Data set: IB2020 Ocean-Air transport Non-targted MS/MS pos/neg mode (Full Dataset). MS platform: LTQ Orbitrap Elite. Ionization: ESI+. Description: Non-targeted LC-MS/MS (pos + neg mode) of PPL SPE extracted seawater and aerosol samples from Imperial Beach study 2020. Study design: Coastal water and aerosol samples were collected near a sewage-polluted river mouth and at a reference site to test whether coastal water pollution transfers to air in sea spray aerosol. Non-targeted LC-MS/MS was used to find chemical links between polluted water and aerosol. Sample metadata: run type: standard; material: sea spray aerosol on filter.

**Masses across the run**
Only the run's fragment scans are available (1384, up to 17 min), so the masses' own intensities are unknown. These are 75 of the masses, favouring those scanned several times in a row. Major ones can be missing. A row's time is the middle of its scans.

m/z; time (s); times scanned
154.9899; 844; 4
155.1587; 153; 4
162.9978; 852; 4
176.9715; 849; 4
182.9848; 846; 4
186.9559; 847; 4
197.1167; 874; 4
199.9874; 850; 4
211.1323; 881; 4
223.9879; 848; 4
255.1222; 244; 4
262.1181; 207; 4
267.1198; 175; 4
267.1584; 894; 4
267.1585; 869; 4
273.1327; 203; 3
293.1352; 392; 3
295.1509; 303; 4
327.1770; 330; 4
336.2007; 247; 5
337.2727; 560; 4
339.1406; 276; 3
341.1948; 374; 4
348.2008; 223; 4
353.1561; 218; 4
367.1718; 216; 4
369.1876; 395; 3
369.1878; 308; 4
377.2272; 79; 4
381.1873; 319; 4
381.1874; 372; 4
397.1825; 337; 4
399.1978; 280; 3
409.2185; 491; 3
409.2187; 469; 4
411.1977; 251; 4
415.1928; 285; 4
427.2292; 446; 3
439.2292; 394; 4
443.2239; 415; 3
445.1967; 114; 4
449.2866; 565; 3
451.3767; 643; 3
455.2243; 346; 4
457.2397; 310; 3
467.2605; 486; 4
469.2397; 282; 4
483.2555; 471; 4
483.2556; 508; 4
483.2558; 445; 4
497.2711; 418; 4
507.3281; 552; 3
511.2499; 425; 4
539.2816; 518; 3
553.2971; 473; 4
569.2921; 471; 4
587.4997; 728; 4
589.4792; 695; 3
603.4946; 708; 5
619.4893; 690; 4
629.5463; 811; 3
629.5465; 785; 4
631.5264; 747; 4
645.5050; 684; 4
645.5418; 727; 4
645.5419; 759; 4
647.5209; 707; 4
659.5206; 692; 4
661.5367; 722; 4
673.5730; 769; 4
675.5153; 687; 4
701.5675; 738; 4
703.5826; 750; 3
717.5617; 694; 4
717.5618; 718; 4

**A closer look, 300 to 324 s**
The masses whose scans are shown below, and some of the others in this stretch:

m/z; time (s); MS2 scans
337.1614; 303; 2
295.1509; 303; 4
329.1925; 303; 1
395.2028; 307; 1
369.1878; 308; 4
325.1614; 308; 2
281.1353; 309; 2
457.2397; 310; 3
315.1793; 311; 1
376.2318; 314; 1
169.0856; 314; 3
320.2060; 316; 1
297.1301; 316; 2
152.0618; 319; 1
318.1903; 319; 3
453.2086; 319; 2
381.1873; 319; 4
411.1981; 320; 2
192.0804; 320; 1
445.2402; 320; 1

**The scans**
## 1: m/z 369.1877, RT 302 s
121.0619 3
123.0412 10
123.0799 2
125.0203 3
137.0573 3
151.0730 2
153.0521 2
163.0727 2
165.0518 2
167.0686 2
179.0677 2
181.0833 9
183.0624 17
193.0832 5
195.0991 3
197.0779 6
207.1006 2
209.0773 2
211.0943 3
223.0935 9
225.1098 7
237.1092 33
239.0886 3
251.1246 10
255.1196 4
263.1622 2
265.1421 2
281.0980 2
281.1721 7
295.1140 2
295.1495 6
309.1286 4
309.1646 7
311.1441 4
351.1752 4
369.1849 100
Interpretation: Ion C17H30NaO7+, likely [M+Na]+ of C17H30O7; structure open. A better scan would help confirm this. Estimated probability 0.84.
Peak formulas, by exact mass: 121.0619 C6H10NaO+; 125.0203 C4H6NaO3+; 137.0573 C6H10NaO2+; 151.0730 C7H12NaO2+; 153.0521 C6H10NaO3+; 163.0727 C8H12NaO2+; 165.0518 C7H10NaO3+; 179.0677 C8H12NaO3+; 181.0833 C8H14NaO3+; 183.0624 C7H12NaO4+; 193.0832 C9H14NaO3+; 195.0991 C9H16NaO3+; 197.0779 C8H14NaO4+; 209.0773 C9H14NaO4+; 223.0935 C10H16NaO4+; 237.1092 C11H18NaO4+; 239.0886 C10H16NaO5+; 251.1246 C12H20NaO4+; 255.1196 C11H20NaO5+; 281.0980 C12H18NaO6+; 295.1140 C13H20NaO6+; 295.1495 C14H24NaO5+; 309.1286 C14H22NaO6+; 309.1646 C15H26NaO5+; 311.1441 C14H24NaO6+; 351.1752 C17H28NaO6+; 369.1849 C17H30NaO7+ precursor

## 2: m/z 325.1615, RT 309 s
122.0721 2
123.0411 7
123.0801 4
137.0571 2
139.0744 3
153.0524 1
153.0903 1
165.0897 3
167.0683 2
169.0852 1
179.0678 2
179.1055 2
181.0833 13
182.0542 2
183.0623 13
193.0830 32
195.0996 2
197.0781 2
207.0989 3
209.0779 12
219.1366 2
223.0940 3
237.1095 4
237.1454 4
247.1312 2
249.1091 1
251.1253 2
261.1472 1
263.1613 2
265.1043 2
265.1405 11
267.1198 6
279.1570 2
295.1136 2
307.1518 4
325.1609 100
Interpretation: Ion C15H26NaO6+, likely [M+Na]+ of C15H26O6; structure open. Estimated probability 0.88.
Peak formulas, by exact mass: 137.0571 C6H10NaO2+; 139.0744 C8H11O2+; 153.0524 C6H10NaO3+; 153.0903 C9H13O2+; 165.0897 C10H13O2+; 167.0683 C7H12NaO3+; 169.0852 C9H13O3+; 179.0678 C8H12NaO3+; 179.1055 C11H15O2+; 181.0833 C8H14NaO3+; 183.0623 C7H12NaO4+; 193.0830 C9H14NaO3+; 197.0781 C8H14NaO4+; 207.0989 C10H16NaO3+; 209.0779 C9H14NaO4+; 219.1366 C14H19O2+; 223.0940 C10H16NaO4+; 237.1095 C11H18NaO4+; 237.1454 C12H22NaO3+; 249.1091 C12H18NaO4+; 261.1472 C14H22NaO3+; 263.1613 C14H24NaO3+; 265.1043 C12H18NaO5+; 265.1405 C13H22NaO4+; 279.1570 C14H24NaO4+; 295.1136 C13H20NaO6+; 307.1518 C15H24NaO5+; 325.1609 C15H26NaO6+ precursor

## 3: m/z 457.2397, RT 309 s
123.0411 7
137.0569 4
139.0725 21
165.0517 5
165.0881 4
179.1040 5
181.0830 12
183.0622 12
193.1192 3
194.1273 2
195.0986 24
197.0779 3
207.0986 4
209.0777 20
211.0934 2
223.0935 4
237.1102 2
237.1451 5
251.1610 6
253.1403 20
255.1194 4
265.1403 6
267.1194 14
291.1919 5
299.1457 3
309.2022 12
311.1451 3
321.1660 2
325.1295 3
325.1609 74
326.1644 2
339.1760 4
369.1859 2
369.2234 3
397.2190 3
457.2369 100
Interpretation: Ion C21H38NaO9+, likely [M+Na]+ of C21H38O9; structure open. Estimated probability 0.92.
Peak formulas, by exact mass: 137.0569 C6H10NaO2+; 139.0725 C6H12NaO2+; 165.0517 C7H10NaO3+; 165.0881 C8H14NaO2+; 179.1040 C9H16NaO2+; 181.0830 C8H14NaO3+; 183.0622 C7H12NaO4+; 193.1192 C10H18NaO2+; 195.0986 C9H16NaO3+; 197.0779 C8H14NaO4+; 207.0986 C10H16NaO3+; 209.0777 C9H14NaO4+; 223.0935 C10H16NaO4+; 237.1451 C12H22NaO3+; 251.1610 C13H24NaO3+; 253.1403 C12H22NaO4+; 255.1194 C11H20NaO5+; 265.1403 C13H22NaO4+; 267.1194 C12H20NaO5+; 291.1919 C16H28NaO3+; 309.2022 C16H30NaO4+; 325.1609 C15H26NaO6+; 339.1760 C16H28NaO6+; 397.2190 C19H34NaO7+; 457.2369 C21H38NaO9+ precursor

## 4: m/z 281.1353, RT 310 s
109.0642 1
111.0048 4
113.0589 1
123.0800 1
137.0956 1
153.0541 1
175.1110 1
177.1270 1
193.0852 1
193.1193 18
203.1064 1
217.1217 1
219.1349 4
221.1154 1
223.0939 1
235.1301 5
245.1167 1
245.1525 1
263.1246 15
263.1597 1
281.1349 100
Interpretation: Ion C13H22NaO5+, likely [M+Na]+ of C13H22O5; structure open. Estimated probability 0.89.
Peak formulas, by exact mass: 111.0048 C3H4NaO3+; 193.0852 C11H13O3+; 193.1193 C10H18NaO2+; 219.1349 C12H20NaO2+; 223.0939 C10H16NaO4+; 235.1301 C12H20NaO3+; 263.1246 C13H20NaO4+; 281.1349 C13H22NaO5+ precursor

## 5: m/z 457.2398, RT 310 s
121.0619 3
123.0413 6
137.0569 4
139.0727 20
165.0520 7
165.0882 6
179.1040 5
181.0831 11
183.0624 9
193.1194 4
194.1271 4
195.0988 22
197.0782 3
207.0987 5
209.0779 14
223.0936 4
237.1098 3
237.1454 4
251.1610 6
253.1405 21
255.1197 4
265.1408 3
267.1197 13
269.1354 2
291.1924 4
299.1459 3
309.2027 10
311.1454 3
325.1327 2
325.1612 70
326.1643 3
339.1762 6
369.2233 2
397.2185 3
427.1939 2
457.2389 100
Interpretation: Ion C21H38NaO9+, likely [M+Na]+ of C21H38O9; structure open. Estimated probability 0.92.
Peak formulas, by exact mass: 137.0569 C6H10NaO2+; 139.0727 C6H12NaO2+; 165.0520 C7H10NaO3+; 165.0882 C8H14NaO2+; 179.1040 C9H16NaO2+; 181.0831 C8H14NaO3+; 183.0624 C7H12NaO4+; 193.1194 C10H18NaO2+; 195.0988 C9H16NaO3+; 207.0987 C10H16NaO3+; 209.0779 C9H14NaO4+; 223.0936 C10H16NaO4+; 237.1454 C12H22NaO3+; 251.1610 C13H24NaO3+; 253.1405 C12H22NaO4+; 255.1197 C11H20NaO5+; 265.1408 C13H22NaO4+; 267.1197 C12H20NaO5+; 325.1612 C15H26NaO6+; 339.1762 C16H28NaO6+; 397.2185 C19H34NaO7+; 457.2389 C21H38NaO9+ precursor

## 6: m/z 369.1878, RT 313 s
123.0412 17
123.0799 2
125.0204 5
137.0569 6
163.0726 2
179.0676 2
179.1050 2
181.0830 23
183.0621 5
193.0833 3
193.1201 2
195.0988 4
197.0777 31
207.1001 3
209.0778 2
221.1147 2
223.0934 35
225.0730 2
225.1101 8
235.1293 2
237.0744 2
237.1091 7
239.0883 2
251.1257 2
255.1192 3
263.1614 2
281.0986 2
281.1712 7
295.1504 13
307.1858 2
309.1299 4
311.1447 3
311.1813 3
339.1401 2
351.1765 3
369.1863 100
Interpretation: Ion C17H30NaO7+, likely [M+Na]+ of C17H30O7; structure open. Estimated probability 0.78.
Peak formulas, by exact mass: 125.0204 C4H6NaO3+; 137.0569 C6H10NaO2+; 163.0726 C8H12NaO2+; 179.0676 C8H12NaO3+; 181.0830 C8H14NaO3+; 183.0621 C7H12NaO4+; 193.0833 C9H14NaO3+; 193.1201 C10H18NaO2+; 195.0988 C9H16NaO3+; 197.0777 C8H14NaO4+; 207.1001 C10H16NaO3+; 209.0778 C9H14NaO4+; 221.1147 C11H18NaO3+; 223.0934 C10H16NaO4+; 225.0730 C9H14NaO5+; 235.1293 C12H20NaO3+; 237.0744 C10H14NaO5+; 237.1091 C11H18NaO4+; 239.0883 C10H16NaO5+; 255.1192 C11H20NaO5+; 281.0986 C12H18NaO6+; 281.1712 C14H26NaO4+; 295.1504 C14H24NaO5+; 307.1858 C16H28NaO4+; 309.1299 C14H22NaO6+; 311.1447 C14H24NaO6+; 311.1813 C15H28NaO5+; 339.1401 C15H24NaO7+; 351.1765 C17H28NaO6+; 369.1863 C17H30NaO7+ precursor

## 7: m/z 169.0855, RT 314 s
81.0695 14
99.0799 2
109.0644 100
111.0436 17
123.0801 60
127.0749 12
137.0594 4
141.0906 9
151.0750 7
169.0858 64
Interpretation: Composition C9H13O3+; not identified further. Estimated probability 1.00.
Peak formulas, by exact mass: 81.0695 C6H9+; 109.0644 C7H9O+; 111.0436 C6H7O2+; 127.0749 C7H11O2+; 141.0906 C8H13O2+; 151.0750 C9H11O2+; 169.0858 C9H13O3+ precursor

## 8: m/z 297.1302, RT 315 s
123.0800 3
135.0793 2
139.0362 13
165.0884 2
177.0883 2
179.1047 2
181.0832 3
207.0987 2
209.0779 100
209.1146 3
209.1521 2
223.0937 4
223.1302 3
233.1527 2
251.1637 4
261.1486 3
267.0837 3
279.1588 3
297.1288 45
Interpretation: Ion C13H22NaO6+, likely [M+Na]+ of C13H22O6; structure open. Estimated probability 0.83.
Peak formulas, by exact mass: 139.0362 C5H8NaO3+; 209.0779 C9H14NaO4+; 297.1288 C13H22NaO6+ precursor

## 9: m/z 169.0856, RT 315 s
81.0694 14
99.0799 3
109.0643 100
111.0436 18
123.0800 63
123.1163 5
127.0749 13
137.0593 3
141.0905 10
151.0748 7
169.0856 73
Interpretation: Composition C9H13O3+; not identified further. Estimated probability 1.00.
Peak formulas, by exact mass: 81.0694 C6H9+; 109.0643 C7H9O+; 111.0436 C6H7O2+; 127.0749 C7H11O2+; 141.0905 C8H13O2+; 151.0748 C9H11O2+; 169.0856 C9H13O3+ precursor

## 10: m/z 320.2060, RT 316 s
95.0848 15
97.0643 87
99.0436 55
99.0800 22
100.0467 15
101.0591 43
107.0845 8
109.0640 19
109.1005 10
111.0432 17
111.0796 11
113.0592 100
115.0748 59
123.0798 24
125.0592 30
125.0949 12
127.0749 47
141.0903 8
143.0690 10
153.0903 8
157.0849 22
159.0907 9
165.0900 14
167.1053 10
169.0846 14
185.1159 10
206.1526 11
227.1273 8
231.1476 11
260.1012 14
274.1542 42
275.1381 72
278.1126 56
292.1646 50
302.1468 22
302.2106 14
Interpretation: Ion C15H30NO6+, likely [M+NH4]+ of C15H26O6; structure open. Another ion of the same compound would help confirm this. Estimated probability 0.83.
Peak formulas, by exact mass: 95.0848 C7H11+; 97.0643 C6H9O+; 99.0436 C5H7O2+; 99.0800 C6H11O+; 101.0591 C5H9O2+; 107.0845 C8H11+; 109.0640 C7H9O+; 109.1005 C8H13+; 111.0432 C6H7O2+; 111.0796 C7H11O+; 113.0592 C6H9O2+; 115.0748 C6H11O2+; 125.0592 C7H9O2+; 125.0949 C8H13O+; 127.0749 C7H11O2+; 141.0903 C8H13O2+; 143.0690 C7H11O3+; 153.0903 C9H13O2+; 157.0849 C8H13O3+; 165.0900 C10H13O2+; 167.1053 C10H15O2+; 169.0846 C9H13O3+; 185.1159 C10H17O3+; 206.1526 C13H20NO+; 227.1273 C12H19O4+

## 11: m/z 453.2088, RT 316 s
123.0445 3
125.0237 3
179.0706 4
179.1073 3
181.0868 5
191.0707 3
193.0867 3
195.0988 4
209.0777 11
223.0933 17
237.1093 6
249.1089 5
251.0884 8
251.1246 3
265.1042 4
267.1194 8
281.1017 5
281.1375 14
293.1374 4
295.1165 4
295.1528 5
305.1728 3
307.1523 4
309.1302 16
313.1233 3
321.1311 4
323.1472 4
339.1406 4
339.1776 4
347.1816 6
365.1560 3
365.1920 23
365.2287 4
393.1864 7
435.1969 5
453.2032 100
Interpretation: Losses from the precursor: H2O to 435.1969, C2H4O2 to 393.1864, C6H10O4 to 307.1523. Fragments with one fitting formula: 125.0237 C6H5O3+. Tentative formulas, best first: C21H34NaO9+, score 0.12.

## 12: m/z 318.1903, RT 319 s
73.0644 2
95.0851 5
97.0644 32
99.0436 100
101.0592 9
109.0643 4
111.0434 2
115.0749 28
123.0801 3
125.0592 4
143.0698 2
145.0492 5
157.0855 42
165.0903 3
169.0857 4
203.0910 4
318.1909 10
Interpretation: Ion C15H28NO6+, likely [M+NH4]+ of C15H24O6; structure open. Estimated probability 0.93.
Peak formulas, by exact mass: 95.0851 C7H11+; 97.0644 C6H9O+; 99.0436 C5H7O2+; 101.0592 C5H9O2+; 115.0749 C6H11O2+; 145.0492 C6H9O4+; 157.0855 C8H13O3+; 318.1909 C15H28NO6+ precursor

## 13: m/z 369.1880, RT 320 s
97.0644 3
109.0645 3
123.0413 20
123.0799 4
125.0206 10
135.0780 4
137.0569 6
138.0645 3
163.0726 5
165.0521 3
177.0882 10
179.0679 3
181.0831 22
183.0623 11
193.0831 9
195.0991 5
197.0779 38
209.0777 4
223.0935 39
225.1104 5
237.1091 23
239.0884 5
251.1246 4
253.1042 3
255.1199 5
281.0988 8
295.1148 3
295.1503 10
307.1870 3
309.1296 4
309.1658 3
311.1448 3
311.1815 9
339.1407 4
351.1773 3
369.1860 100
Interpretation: Ion C17H30NaO7+, likely [M+Na]+ of C17H30O7; structure open. A better scan would help confirm this. Estimated probability 0.76.
Peak formulas, by exact mass: 97.0644 C6H9O+; 109.0645 C7H9O+; 125.0206 C4H6NaO3+; 135.0780 C7H12NaO+; 137.0569 C6H10NaO2+; 163.0726 C8H12NaO2+; 165.0521 C7H10NaO3+; 177.0882 C9H14NaO2+; 179.0679 C8H12NaO3+; 181.0831 C8H14NaO3+; 183.0623 C7H12NaO4+; 193.0831 C9H14NaO3+; 195.0991 C9H16NaO3+; 197.0779 C8H14NaO4+; 209.0777 C9H14NaO4+; 223.0935 C10H16NaO4+; 237.1091 C11H18NaO4+; 239.0884 C10H16NaO5+; 251.1246 C12H20NaO4+; 253.1042 C11H18NaO5+; 255.1199 C11H20NaO5+; 281.0988 C12H18NaO6+; 295.1148 C13H20NaO6+; 295.1503 C14H24NaO5+; 307.1870 C16H28NaO4+; 309.1296 C14H22NaO6+; 309.1658 C15H26NaO5+; 311.1448 C14H24NaO6+; 311.1815 C15H28NaO5+; 339.1407 C15H24NaO7+; 351.1773 C17H28NaO6+; 369.1860 C17H30NaO7+ precursor

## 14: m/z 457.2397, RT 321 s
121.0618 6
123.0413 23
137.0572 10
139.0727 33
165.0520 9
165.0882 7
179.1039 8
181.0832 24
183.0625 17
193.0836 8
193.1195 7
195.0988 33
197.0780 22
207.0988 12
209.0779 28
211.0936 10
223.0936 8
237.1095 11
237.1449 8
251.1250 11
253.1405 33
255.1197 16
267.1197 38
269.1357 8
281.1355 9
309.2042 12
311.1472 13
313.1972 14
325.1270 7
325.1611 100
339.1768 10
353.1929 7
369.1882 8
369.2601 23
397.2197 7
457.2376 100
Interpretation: Ion C21H38NaO9+, likely [M+Na]+ of C21H38O9; structure open. Estimated probability 0.91.
Peak formulas, by exact mass: 121.0618 C6H10NaO+; 137.0572 C6H10NaO2+; 139.0727 C6H12NaO2+; 165.0520 C7H10NaO3+; 165.0882 C8H14NaO2+; 179.1039 C9H16NaO2+; 181.0832 C8H14NaO3+; 183.0625 C7H12NaO4+; 193.0836 C9H14NaO3+; 193.1195 C10H18NaO2+; 195.0988 C9H16NaO3+; 197.0780 C8H14NaO4+; 207.0988 C10H16NaO3+; 209.0779 C9H14NaO4+; 211.0936 C9H16NaO4+; 223.0936 C10H16NaO4+; 237.1095 C11H18NaO4+; 237.1449 C12H22NaO3+; 251.1250 C12H20NaO4+; 253.1405 C12H22NaO4+; 255.1197 C11H20NaO5+; 267.1197 C12H20NaO5+; 281.1355 C13H22NaO5+; 311.1472 C14H24NaO6+; 313.1972 C15H30NaO5+; 325.1270 C14H22NaO7+; 325.1611 C15H26NaO6+; 457.2376 C21H38NaO9+ precursor

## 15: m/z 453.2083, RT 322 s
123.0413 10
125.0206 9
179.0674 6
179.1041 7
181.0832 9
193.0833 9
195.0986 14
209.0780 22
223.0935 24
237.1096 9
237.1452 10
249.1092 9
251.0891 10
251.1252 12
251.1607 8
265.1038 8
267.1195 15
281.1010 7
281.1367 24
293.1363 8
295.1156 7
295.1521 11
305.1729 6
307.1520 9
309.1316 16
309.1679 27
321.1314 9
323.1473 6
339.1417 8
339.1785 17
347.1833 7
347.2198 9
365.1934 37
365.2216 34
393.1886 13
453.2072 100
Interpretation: Ion formula probably C21H34NaO9+. Estimated probability 0.82.
Peak formulas, by exact mass: 125.0206 C4H6NaO3+; 179.0674 C8H12NaO3+; 179.1041 C9H16NaO2+; 181.0832 C8H14NaO3+; 193.0833 C9H14NaO3+; 195.0986 C9H16NaO3+; 209.0780 C9H14NaO4+; 223.0935 C10H16NaO4+; 237.1452 C12H22NaO3+; 249.1092 C12H18NaO4+; 251.1607 C13H24NaO3+; 265.1038 C12H18NaO5+; 267.1195 C12H20NaO5+; 281.1010 C14H17O6+; 321.1314 C15H22NaO6+; 347.2198 C19H32NaO4+; 453.2072 C21H34NaO9+ precursor

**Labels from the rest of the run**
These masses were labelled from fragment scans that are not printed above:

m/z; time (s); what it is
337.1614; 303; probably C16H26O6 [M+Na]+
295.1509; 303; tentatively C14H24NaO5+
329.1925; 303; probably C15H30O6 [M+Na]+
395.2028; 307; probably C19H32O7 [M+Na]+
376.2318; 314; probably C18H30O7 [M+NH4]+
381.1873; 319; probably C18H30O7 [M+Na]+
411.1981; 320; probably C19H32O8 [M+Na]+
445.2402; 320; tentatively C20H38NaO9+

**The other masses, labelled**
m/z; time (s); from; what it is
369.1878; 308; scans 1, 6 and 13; probably C17H30O7 [M+Na]+
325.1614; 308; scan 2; probably C15H26O6 [M+Na]+
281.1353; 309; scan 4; probably C13H22O5 [M+Na]+
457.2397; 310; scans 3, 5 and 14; probably C21H38O9 [M+Na]+
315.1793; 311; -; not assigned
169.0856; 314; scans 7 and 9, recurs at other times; C9H13O3+ (perhaps background, or a peak's tail)
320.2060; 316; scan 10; probably C15H26O6 [M+NH4]+
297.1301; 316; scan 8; probably C13H22O6 [M+Na]+
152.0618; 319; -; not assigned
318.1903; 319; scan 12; probably C15H24O6 [M+NH4]+
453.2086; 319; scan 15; tentatively C21H34NaO9+
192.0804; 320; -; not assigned